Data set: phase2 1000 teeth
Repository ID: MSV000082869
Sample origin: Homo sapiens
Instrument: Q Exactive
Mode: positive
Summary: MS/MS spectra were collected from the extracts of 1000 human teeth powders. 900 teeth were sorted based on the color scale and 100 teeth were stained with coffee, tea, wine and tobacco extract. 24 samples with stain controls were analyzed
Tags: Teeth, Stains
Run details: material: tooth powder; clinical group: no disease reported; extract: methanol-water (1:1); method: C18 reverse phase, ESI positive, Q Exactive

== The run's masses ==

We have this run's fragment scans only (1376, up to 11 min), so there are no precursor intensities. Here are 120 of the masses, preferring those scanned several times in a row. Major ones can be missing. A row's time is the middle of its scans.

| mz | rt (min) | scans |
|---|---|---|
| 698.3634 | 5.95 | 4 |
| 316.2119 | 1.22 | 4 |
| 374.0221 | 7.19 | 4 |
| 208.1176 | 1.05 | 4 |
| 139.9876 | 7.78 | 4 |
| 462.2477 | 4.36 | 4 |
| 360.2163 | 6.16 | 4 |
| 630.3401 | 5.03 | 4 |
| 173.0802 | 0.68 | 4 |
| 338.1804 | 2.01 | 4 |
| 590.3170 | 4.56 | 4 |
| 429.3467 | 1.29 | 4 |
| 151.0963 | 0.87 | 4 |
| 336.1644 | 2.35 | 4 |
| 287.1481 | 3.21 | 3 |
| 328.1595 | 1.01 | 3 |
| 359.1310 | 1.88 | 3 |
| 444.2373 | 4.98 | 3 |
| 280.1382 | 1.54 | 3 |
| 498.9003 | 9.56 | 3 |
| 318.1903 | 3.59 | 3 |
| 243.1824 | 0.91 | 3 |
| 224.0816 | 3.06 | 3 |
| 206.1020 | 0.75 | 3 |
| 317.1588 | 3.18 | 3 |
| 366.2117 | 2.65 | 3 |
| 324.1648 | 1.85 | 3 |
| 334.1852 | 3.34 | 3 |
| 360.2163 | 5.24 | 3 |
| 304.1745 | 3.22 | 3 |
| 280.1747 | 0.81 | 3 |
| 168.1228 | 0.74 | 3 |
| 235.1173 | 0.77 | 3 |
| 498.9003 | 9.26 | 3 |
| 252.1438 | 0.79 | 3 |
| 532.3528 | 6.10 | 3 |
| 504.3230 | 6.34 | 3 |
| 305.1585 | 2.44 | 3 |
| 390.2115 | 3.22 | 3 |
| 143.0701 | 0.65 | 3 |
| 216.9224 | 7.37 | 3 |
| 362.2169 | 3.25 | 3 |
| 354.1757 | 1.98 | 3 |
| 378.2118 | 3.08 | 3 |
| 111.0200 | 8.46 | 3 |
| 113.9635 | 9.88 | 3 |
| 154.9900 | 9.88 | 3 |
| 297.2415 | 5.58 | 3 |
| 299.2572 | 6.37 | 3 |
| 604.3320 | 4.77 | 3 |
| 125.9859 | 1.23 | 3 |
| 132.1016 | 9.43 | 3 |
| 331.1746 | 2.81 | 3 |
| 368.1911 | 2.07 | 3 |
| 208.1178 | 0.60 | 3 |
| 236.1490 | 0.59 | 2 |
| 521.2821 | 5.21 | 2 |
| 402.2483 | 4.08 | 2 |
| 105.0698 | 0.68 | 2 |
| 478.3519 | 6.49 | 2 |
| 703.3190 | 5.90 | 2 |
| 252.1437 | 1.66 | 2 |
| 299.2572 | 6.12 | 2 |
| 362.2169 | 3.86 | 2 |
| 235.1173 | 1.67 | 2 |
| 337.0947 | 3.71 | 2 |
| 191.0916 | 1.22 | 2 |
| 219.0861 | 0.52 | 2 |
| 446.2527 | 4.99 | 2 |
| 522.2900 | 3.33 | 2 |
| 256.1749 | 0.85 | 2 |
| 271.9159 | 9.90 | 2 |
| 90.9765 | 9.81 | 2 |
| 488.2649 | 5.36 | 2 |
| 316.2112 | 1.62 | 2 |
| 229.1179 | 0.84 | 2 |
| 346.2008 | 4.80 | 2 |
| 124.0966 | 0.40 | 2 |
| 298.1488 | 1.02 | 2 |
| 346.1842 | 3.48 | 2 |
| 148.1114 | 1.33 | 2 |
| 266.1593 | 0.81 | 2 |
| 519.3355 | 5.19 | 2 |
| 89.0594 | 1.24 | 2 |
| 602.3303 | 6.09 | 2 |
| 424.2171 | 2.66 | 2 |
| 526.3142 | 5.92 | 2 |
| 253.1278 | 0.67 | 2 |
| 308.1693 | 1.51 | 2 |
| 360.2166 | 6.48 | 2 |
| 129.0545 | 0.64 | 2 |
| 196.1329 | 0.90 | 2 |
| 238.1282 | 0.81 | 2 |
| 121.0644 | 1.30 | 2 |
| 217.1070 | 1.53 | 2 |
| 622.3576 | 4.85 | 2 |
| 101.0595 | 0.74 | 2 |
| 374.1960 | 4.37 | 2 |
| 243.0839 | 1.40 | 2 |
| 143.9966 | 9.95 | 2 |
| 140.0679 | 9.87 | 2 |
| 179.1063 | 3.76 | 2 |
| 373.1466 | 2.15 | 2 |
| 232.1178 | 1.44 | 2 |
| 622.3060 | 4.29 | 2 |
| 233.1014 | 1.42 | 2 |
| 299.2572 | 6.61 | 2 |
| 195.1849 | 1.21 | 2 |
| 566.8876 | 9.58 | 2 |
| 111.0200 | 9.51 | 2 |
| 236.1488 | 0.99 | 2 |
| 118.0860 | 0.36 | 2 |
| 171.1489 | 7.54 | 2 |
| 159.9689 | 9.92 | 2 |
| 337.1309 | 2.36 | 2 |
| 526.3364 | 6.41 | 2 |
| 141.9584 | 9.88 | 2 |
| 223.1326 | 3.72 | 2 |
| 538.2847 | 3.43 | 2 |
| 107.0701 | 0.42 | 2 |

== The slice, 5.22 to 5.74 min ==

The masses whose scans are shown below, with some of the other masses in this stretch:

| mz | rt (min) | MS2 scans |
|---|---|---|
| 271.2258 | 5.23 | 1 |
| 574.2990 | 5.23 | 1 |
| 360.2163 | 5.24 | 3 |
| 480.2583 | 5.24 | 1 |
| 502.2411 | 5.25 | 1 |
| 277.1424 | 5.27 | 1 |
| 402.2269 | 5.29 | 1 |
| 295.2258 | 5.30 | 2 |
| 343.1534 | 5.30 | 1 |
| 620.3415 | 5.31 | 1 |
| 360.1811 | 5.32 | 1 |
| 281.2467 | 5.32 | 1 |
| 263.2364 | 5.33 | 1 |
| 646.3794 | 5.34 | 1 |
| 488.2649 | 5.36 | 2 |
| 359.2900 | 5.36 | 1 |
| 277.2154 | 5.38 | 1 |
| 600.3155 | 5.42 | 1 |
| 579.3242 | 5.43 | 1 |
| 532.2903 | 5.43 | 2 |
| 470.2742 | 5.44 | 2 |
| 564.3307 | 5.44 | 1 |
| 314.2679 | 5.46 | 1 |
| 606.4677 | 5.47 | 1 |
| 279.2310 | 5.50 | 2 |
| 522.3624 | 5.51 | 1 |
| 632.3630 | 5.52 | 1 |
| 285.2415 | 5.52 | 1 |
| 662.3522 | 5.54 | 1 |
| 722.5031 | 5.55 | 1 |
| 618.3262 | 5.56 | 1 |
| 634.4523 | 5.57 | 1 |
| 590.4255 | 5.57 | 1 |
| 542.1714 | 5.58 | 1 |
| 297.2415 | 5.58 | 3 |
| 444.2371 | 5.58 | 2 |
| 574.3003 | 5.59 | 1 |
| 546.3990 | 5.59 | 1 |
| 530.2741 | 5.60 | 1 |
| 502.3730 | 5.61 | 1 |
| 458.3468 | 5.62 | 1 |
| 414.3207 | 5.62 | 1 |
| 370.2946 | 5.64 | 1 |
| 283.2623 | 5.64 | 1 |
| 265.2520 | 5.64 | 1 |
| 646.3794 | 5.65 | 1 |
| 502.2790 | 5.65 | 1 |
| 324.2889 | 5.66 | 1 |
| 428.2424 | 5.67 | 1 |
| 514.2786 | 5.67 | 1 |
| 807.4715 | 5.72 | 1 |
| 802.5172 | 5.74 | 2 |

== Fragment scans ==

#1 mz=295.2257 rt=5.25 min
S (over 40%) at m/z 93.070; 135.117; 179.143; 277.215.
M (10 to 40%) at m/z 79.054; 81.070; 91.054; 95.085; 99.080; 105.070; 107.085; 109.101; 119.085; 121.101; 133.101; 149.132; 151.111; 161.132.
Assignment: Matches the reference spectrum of FA 18:3;O: C18H30O3, ion [M+H]+.
Assigned peaks:
- 79.054 C6H7+
- 81.070 C6H9+
- 91.054 C7H7+
- 93.070 C7H9+
- 95.085 C7H11+
- 99.080 C6H11O+
- 105.070 C8H9+
- 107.085 C8H11+
- 109.101 C8H13+
- 119.085 C9H11+
- 121.101 C9H13+
- 133.101 C10H13+
- 135.117 C10H15+
- 149.132 C11H17+
- 151.111 C10H15O+
- 161.132 C12H17+
- 179.143 C12H19O+
- 277.215 C18H29O2+ (H2O lost)

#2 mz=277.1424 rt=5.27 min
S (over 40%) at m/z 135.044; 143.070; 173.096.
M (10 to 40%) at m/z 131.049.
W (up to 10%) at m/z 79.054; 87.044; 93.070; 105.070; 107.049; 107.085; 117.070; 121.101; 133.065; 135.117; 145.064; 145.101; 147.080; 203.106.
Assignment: Tentative composition C16H21O4+. May be an in-source fragment. (p = 0.53).
Assigned peaks:
- 79.054 C6H7+
- 87.044 C4H7O2+
- 93.070 C7H9+
- 105.070 C8H9+
- 107.049 C7H7O+
- 107.085 C8H11+
- 117.070 C9H9+
- 121.101 C9H13+
- 131.049 C9H7O+
- 133.065 C9H9O+
- 135.044 C8H7O2+
- 135.117 C10H15+
- 143.070 C7H11O3+
- 145.064 C10H9O+
- 145.101 C11H13+
- 147.080 C10H11O+
- 173.096 C12H13O+
- 203.106 C13H15O2+ (C3H6O2 lost)

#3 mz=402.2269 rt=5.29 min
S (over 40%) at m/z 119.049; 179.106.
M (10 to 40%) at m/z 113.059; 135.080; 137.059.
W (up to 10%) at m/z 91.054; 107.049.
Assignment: Ion formula C23H32NO5+; adduct and structure open. (p = 1.00).
Assigned peaks:
- 91.054 C7H7+
- 107.049 C7H7O+
- 113.059 C6H9O2+
- 119.049 C8H7O+
- 135.080 C9H11O+
- 137.059 C8H9O2+
- 179.106 C11H15O2+

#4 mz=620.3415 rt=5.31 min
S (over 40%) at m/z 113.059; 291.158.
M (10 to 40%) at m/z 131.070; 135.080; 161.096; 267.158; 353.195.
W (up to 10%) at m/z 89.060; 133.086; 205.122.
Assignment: Ion C33H50NO10+, likely [M+NH4]+ of C33H46O10; structure open. (p = 0.90).
Assigned peaks:
- 89.060 C4H9O2+
- 113.059 C6H9O2+
- 131.070 C6H11O3+
- 133.086 C6H13O3+
- 135.080 C9H11O+
- 161.096 C11H13O+
- 205.122 C13H17O2+
- 267.158 C15H23O4+
- 291.158 C17H23O4+
- 353.195 C19H29O6+

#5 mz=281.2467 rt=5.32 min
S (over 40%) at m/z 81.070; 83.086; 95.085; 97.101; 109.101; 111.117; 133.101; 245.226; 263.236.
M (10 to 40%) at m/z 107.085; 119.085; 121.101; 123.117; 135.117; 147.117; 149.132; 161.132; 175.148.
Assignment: Ion formula C18H33O2+; adduct and structure open. (p = 1.00).
Assigned peaks:
- 81.070 C6H9+
- 83.086 C6H11+
- 95.085 C7H11+
- 97.101 C7H13+
- 107.085 C8H11+
- 109.101 C8H13+
- 111.117 C8H15+
- 119.085 C9H11+
- 121.101 C9H13+
- 123.117 C9H15+
- 133.101 C10H13+
- 135.117 C10H15+
- 147.117 C11H15+
- 149.132 C11H17+
- 245.226 C18H29+ (2 H2O lost)
- 263.236 C18H31O+ (H2O lost)

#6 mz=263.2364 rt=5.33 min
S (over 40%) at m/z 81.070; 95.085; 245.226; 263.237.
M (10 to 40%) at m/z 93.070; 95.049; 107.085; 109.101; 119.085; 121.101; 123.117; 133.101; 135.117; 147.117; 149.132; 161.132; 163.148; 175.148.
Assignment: Ion formula C18H31O+; adduct and structure open. (p = 1.00). Likely class: Fatty Acyls.
Assigned peaks:
- 81.070 C6H9+
- 93.070 C7H9+
- 95.049 C6H7O+
- 95.085 C7H11+
- 107.085 C8H11+
- 109.101 C8H13+
- 119.085 C9H11+
- 121.101 C9H13+
- 123.117 C9H15+
- 133.101 C10H13+
- 135.117 C10H15+
- 147.117 C11H15+
- 149.132 C11H17+
- 161.132 C12H17+
- 163.148 C12H19+
- 175.148 C13H19+ (C5H12O lost)
- 245.226 C18H29+ (H2O lost)
- 263.237 precursor

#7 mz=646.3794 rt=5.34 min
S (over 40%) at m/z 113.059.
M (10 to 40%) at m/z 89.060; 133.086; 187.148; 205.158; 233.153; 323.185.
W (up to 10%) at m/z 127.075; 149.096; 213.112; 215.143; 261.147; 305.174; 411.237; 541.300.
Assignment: Tentative composition C32H56NO12+. This spectrum alone may not be enough to confirm it. (p = 0.52).
Assigned peaks:
- 89.060 C4H9O2+
- 113.059 C6H9O2+
- 127.075 C7H11O2+
- 133.086 C6H13O3+
- 149.096 C10H13O+
- 187.148 C14H19+
- 205.158 C14H21O+
- 213.112 C11H17O4+
- 215.143 C15H19O+
- 233.153 C15H21O2+
- 261.147 C16H21O3+
- 305.174 C18H25O4+
- 323.185 C18H27O5+
- 411.237 C22H35O7+
- 541.300 C28H45O10+

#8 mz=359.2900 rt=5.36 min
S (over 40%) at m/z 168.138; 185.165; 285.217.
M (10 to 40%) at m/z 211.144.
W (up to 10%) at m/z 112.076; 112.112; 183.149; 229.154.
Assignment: Ion C19H39N2O4+, likely [M+H]+ of C19H38N2O4; structure open. (p = 0.99).
Structure candidates for C19H38N2O4 [M+H]+, most likely first:
- butyl N-[9-(butoxycarbonylamino)nonyl]carbamate, CCCCOC(=O)NCCCCCCCCCNC(=O)OCCCC (0.24)
- not listed (0.76)
Assigned peaks:
- 112.076 C6H10NO+
- 112.112 C7H14N+
- 168.138 C10H18NO+
- 183.149 C10H19N2O+
- 185.165 C10H21N2O+
- 229.154 C11H21N2O3+
- 285.217 C15H29N2O3+ (C4H10O lost)

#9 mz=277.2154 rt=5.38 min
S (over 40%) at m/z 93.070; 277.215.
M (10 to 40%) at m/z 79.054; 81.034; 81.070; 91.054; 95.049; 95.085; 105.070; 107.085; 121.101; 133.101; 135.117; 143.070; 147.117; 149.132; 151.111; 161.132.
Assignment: Comes out with scan 1, and together they fit one molecule, C18H30O3, as [M+H]+ there and [M+H-H2O]+ here. That would make the ion C18H29O2+.
Assigned peaks:
- 79.054 C6H7+
- 81.034 C5H5O+
- 81.070 C6H9+
- 91.054 C7H7+
- 93.070 C7H9+
- 95.049 C6H7O+
- 95.085 C7H11+
- 105.070 C8H9+
- 107.085 C8H11+
- 121.101 C9H13+
- 133.101 C10H13+
- 135.117 C10H15+
- 147.117 C11H15+
- 149.132 C11H17+
- 151.111 C10H15O+
- 161.132 C12H17+
- 277.215 precursor

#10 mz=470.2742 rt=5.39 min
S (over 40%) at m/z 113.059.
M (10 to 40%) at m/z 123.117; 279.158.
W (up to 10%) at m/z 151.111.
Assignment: Ion C24H40NO8+, likely [M+NH4]+ of C24H36O8; structure open. (p = 0.92).
Assigned peaks:
- 113.059 C6H9O2+
- 123.117 C9H15+
- 151.111 C10H15O+
- 279.158 C16H23O4+

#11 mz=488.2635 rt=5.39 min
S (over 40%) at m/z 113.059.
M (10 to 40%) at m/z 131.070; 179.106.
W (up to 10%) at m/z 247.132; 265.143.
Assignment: Ion C27H38NO7+, likely [M+NH4]+ of C27H34O7; structure open. (p = 0.98). Likely class: Benzene and substituted derivatives.
Assigned peaks:
- 113.059 C6H9O2+
- 131.070 C6H11O3+
- 179.106 C11H15O2+
- 247.132 C15H19O3+
- 265.143 C15H21O4+

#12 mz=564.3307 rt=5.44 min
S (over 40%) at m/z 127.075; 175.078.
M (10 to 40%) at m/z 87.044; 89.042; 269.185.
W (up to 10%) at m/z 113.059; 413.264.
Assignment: Low-mass fragments fit 127.075 C7H11O2+, 113.059 C6H9O2+, 87.044 C4H7O2+.

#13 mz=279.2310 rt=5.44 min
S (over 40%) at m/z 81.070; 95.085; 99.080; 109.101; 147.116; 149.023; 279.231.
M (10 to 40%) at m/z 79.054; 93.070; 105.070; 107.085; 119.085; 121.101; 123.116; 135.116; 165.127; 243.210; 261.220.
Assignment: Ion formula C18H31O2+; adduct and structure open. (p = 1.00).
Assigned peaks:
- 79.054 C6H7+
- 81.070 C6H9+
- 93.070 C7H9+
- 95.085 C7H11+
- 99.080 C6H11O+
- 105.070 C8H9+
- 107.085 C8H11+
- 109.101 C8H13+
- 119.085 C9H11+
- 121.101 C9H13+
- 123.116 C9H15+
- 135.116 C10H15+
- 147.116 C11H15+
- 165.127 C11H17O+
- 243.210 C18H27+ (2 H2O lost)
- 261.220 C18H29O+ (H2O lost)
- 279.231 precursor

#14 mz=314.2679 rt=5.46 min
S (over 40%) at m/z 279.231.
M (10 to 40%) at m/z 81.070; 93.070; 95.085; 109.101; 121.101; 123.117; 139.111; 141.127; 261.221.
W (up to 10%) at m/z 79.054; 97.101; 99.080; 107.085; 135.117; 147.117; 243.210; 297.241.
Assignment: Ion formula C18H36NO3+; adduct and structure open. (p = 1.00).
Assigned peaks:
- 79.054 C6H7+
- 81.070 C6H9+
- 93.070 C7H9+
- 95.085 C7H11+
- 97.101 C7H13+
- 99.080 C6H11O+
- 107.085 C8H11+
- 109.101 C8H13+
- 121.101 C9H13+
- 123.117 C9H15+
- 135.117 C10H15+
- 139.111 C9H15O+
- 141.127 C9H17O+
- 147.117 C11H15+
- 243.210 C18H27+
- 261.221 C18H29O+ (2 H2O + NH3 lost)
- 279.231 C18H31O2+ (H2O + NH3 lost)
- 297.241 C18H33O3+ (NH3 lost)

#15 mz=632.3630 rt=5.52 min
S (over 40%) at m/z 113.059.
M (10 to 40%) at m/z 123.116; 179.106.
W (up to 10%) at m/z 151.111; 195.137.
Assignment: Ion C31H54NO12+, likely [M+NH4]+ of C31H50O12; structure open. (p = 0.97). Likely class: Carboxylic acids and derivatives.
Assigned peaks:
- 113.059 C6H9O2+
- 123.116 C9H15+
- 151.111 C10H15O+
- 179.106 C11H15O2+
- 195.137 C12H19O2+

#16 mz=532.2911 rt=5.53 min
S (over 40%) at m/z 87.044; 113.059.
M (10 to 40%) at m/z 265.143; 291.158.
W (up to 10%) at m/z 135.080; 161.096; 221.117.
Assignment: Ion C29H42NO8+, likely [M+NH4]+ of C29H38O8; structure open. (p = 0.99). Likely class: Benzene and substituted derivatives.
Structure candidates for C29H38O8 [M+NH4]+, most likely first:
- C=C(C)C(=O)OCCOCCOc1ccc(C(C)(C)c2ccc(OCCOCCOC(C)=O)cc2)cc1 (in silico) (0.22)
- not listed (0.78)
Assigned peaks:
- 87.044 C4H7O2+
- 113.059 C6H9O2+
- 135.080 C9H11O+
- 161.096 C11H13O+
- 221.117 C13H17O3+
- 265.143 C15H21O4+
- 291.158 C17H23O4+

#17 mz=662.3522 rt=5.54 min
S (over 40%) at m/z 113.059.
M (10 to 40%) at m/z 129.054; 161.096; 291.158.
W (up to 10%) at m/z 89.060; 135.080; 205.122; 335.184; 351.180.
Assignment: Ion C35H52NO11+, likely [M+NH4]+ of C35H48O11; structure open. (p = 0.98).
Assigned peaks:
- 89.060 C4H9O2+
- 113.059 C6H9O2+
- 129.054 C6H9O3+
- 135.080 C9H11O+
- 161.096 C11H13O+
- 205.122 C13H17O2+
- 291.158 C17H23O4+
- 335.184 C19H27O5+
- 351.180 C19H27O6+

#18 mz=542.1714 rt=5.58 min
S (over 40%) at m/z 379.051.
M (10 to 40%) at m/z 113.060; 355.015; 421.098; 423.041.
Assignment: Low-mass fragments fit 113.060 C6H9O2+.

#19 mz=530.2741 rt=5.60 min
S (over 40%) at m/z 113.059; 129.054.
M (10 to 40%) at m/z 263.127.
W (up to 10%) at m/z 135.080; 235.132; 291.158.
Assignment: Ion C29H40NO8+, likely [M+NH4]+ of C29H36O8; structure open. (p = 1.00).
Assigned peaks:
- 113.059 C6H9O2+
- 129.054 C6H9O3+
- 135.080 C9H11O+
- 235.132 C14H19O3+
- 263.127 C15H19O4+
- 291.158 C17H23O4+

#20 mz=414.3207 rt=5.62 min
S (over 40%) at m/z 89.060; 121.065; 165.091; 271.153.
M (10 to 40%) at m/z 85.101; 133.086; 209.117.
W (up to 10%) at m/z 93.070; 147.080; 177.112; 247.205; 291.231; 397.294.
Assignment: Ion C23H44NO5+, likely [M+NH4]+ of C23H40O5; structure open. (p = 1.00).
Assigned peaks:
- 85.101 C6H13+
- 93.070 C7H9+
- 121.065 C8H9O+
- 147.080 C10H11O+
- 165.091 C10H13O2+
- 209.117 C12H17O3+
- 271.153 C14H23O5+
- 397.294 C23H41O5+ (NH3 lost)

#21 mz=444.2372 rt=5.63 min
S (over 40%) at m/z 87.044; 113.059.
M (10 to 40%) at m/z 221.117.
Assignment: Precursor ion composition C25H34NO6+; no structure assigned.
Assigned peaks:
- 87.044 C4H7O2+
- 113.059 C6H9O2+
- 221.117 C13H17O3+

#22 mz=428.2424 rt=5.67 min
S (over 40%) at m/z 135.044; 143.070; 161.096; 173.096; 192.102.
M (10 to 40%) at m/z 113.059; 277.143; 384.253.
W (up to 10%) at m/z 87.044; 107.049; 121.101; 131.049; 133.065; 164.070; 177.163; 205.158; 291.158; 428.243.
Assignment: Tentative composition C25H34NO5+. (p = 0.84).
Assigned peaks:
- 87.044 C4H7O2+
- 107.049 C7H7O+
- 113.059 C6H9O2+
- 121.101 C9H13+
- 131.049 C9H7O+
- 133.065 C9H9O+
- 135.044 C8H7O2+
- 143.070 C7H11O3+
- 161.096 C11H13O+
- 164.070 C9H10NO2+
- 173.096 C12H13O+
- 177.163 C13H21+
- 192.102 C11H14NO2+
- 205.158 C14H21O+
- 277.143 C16H21O4+
- 291.158 C17H23O4+
- 384.253 C24H34NO3+ (CO2 lost)
- 428.243 precursor

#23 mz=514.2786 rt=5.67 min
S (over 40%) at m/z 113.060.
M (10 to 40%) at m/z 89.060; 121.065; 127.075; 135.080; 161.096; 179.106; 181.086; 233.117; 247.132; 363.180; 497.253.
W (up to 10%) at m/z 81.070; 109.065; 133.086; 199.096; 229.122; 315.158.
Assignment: [M+NH4]+ of C29H36O7; a weak lead is C=C(C)C(=O)OCCOCCOc1ccc(C(C)(C)c2ccc(OCC(O)C(=O)C(=C)C)cc2)cc1 or something close to it. (p = 0.51).
Assigned peaks:
- 81.070 C6H9+
- 109.065 C7H9O+
- 113.060 C6H9O2+
- 121.065 C8H9O+
- 127.075 C7H11O2+
- 135.080 C9H11O+
- 161.096 C11H13O+
- 179.106 C11H15O2+
- 181.086 C10H13O3+
- 199.096 C10H15O4+
- 229.122 C15H17O2+
- 233.117 C14H17O3+
- 247.132 C15H19O3+
- 315.158 C19H23O4+
- 363.180 C20H27O6+
- 497.253 C29H37O7+ (NH3 lost)

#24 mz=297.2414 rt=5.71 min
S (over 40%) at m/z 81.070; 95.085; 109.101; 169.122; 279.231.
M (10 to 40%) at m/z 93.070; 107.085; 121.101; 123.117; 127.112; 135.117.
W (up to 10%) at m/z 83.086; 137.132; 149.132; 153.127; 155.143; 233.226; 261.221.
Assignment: Ion formula C18H33O3+; adduct and structure open. (p = 1.00).
Assigned peaks:
- 81.070 C6H9+
- 83.086 C6H11+
- 93.070 C7H9+
- 95.085 C7H11+
- 107.085 C8H11+
- 109.101 C8H13+
- 121.101 C9H13+
- 123.117 C9H15+
- 127.112 C8H15O+
- 135.117 C10H15+
- 137.132 C10H17+
- 149.132 C11H17+
- 153.127 C10H17O+
- 155.143 C10H19O+
- 169.122 C10H17O2+
- 233.226 C17H29+ (CH2O2 + H2O lost)
- 261.221 C18H29O+ (2 H2O lost)
- 279.231 C18H31O2+ (H2O lost)

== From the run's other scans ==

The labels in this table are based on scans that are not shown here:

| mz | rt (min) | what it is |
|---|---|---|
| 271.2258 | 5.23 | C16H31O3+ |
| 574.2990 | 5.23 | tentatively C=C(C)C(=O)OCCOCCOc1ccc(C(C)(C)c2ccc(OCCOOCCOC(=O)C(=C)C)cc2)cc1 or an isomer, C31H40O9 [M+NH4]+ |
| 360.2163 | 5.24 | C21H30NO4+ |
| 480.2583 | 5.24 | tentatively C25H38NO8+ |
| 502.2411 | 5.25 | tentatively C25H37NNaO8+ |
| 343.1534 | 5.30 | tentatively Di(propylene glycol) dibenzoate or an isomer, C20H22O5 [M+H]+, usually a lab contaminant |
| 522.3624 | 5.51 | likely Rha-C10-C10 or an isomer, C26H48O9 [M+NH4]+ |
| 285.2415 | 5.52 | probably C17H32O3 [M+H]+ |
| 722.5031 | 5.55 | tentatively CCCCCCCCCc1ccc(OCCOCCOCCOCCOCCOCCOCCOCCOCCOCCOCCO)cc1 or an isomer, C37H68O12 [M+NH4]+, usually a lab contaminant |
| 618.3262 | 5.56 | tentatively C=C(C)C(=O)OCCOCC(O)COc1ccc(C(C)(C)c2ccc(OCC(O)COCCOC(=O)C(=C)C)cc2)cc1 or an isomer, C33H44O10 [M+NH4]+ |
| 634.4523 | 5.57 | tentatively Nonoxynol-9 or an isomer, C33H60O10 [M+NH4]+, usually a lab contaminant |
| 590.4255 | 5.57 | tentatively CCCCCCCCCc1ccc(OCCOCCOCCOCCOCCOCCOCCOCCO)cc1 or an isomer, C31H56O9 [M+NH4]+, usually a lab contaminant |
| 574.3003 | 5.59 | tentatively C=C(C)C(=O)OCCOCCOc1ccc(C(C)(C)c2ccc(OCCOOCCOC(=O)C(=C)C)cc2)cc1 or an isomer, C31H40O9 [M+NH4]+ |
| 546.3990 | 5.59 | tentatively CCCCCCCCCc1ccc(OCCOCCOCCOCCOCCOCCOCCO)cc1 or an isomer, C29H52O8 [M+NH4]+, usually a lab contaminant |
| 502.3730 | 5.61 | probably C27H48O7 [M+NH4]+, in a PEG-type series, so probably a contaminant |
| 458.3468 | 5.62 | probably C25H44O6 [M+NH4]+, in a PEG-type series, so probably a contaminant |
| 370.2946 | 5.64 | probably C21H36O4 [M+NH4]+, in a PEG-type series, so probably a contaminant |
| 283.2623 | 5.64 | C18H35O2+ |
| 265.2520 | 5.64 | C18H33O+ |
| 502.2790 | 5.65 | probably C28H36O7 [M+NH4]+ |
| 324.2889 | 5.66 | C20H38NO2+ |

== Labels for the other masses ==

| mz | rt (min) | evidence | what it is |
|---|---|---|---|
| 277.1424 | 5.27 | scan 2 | tentatively C16H21O4+ |
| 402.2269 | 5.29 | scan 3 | C23H32NO5+, in a PEG-type series, so probably a contaminant |
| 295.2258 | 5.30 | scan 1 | putatively FA 18:3;O, C18H30O3 [M+H]+ |
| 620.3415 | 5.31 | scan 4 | probably C33H46O10 [M+NH4]+ |
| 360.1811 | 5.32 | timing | probably [M+NH4]+ of the molecule that gives 343.1534 (tentatively Di(propylene glycol) dibenzoate or an isomer), usually a lab contaminant |
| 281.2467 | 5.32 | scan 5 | C18H33O2+ |
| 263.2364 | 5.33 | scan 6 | C18H31O+ |
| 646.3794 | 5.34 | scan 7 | tentatively C32H56NO12+ |
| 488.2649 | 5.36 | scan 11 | probably C27H34O7 [M+NH4]+ |
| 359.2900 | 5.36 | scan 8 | probably C19H38N2O4 [M+H]+ |
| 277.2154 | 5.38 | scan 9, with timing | probably [M+H-H2O]+ of the molecule that gives 295.2258 (putatively FA 18:3;O) |
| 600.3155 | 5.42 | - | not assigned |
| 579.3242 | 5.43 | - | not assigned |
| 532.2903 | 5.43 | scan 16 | probably C29H38O8 [M+NH4]+ |
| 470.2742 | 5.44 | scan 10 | probably C24H36O8 [M+NH4]+ |
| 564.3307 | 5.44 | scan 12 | not assigned |
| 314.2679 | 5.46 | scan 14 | C18H36NO3+ |
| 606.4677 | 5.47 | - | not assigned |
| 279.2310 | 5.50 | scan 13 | C18H31O2+ |
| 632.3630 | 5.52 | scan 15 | probably C31H50O12 [M+NH4]+ |
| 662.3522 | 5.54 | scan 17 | probably C35H48O11 [M+NH4]+ |
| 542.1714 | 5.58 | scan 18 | not assigned |
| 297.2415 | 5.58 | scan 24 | C18H33O3+ |
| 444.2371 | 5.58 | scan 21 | C25H34NO6+ |
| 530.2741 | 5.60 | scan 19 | probably C29H36O8 [M+NH4]+ |
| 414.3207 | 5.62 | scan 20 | probably C23H40O5 [M+NH4]+, in a PEG-type series, so probably a contaminant |
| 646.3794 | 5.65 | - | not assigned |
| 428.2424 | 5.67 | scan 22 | tentatively C25H34NO5+ |
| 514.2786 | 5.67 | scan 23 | tentatively C=C(C)C(=O)OCCOCCOc1ccc(C(C)(C)c2ccc(OCC(O)C(=O)C(=C)C)cc2)cc1 or an isomer, C29H36O7 [M+NH4]+, usually a lab contaminant |
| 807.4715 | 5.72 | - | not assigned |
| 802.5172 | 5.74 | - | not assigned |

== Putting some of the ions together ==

- At 5.30 min, 2 masses probably come from one molecule, putatively FA 18:3;O (C18H30O3): 295.2258 [M+H]+ and 277.2154 [M+H-H2O]+.
- At 5.30 min, 2 masses probably come from one molecule, tentatively Di(propylene glycol) dibenzoate or an isomer (C20H22O5), usually a lab contaminant: 343.1534 [M+H]+ and 360.1811 [M+NH4]+.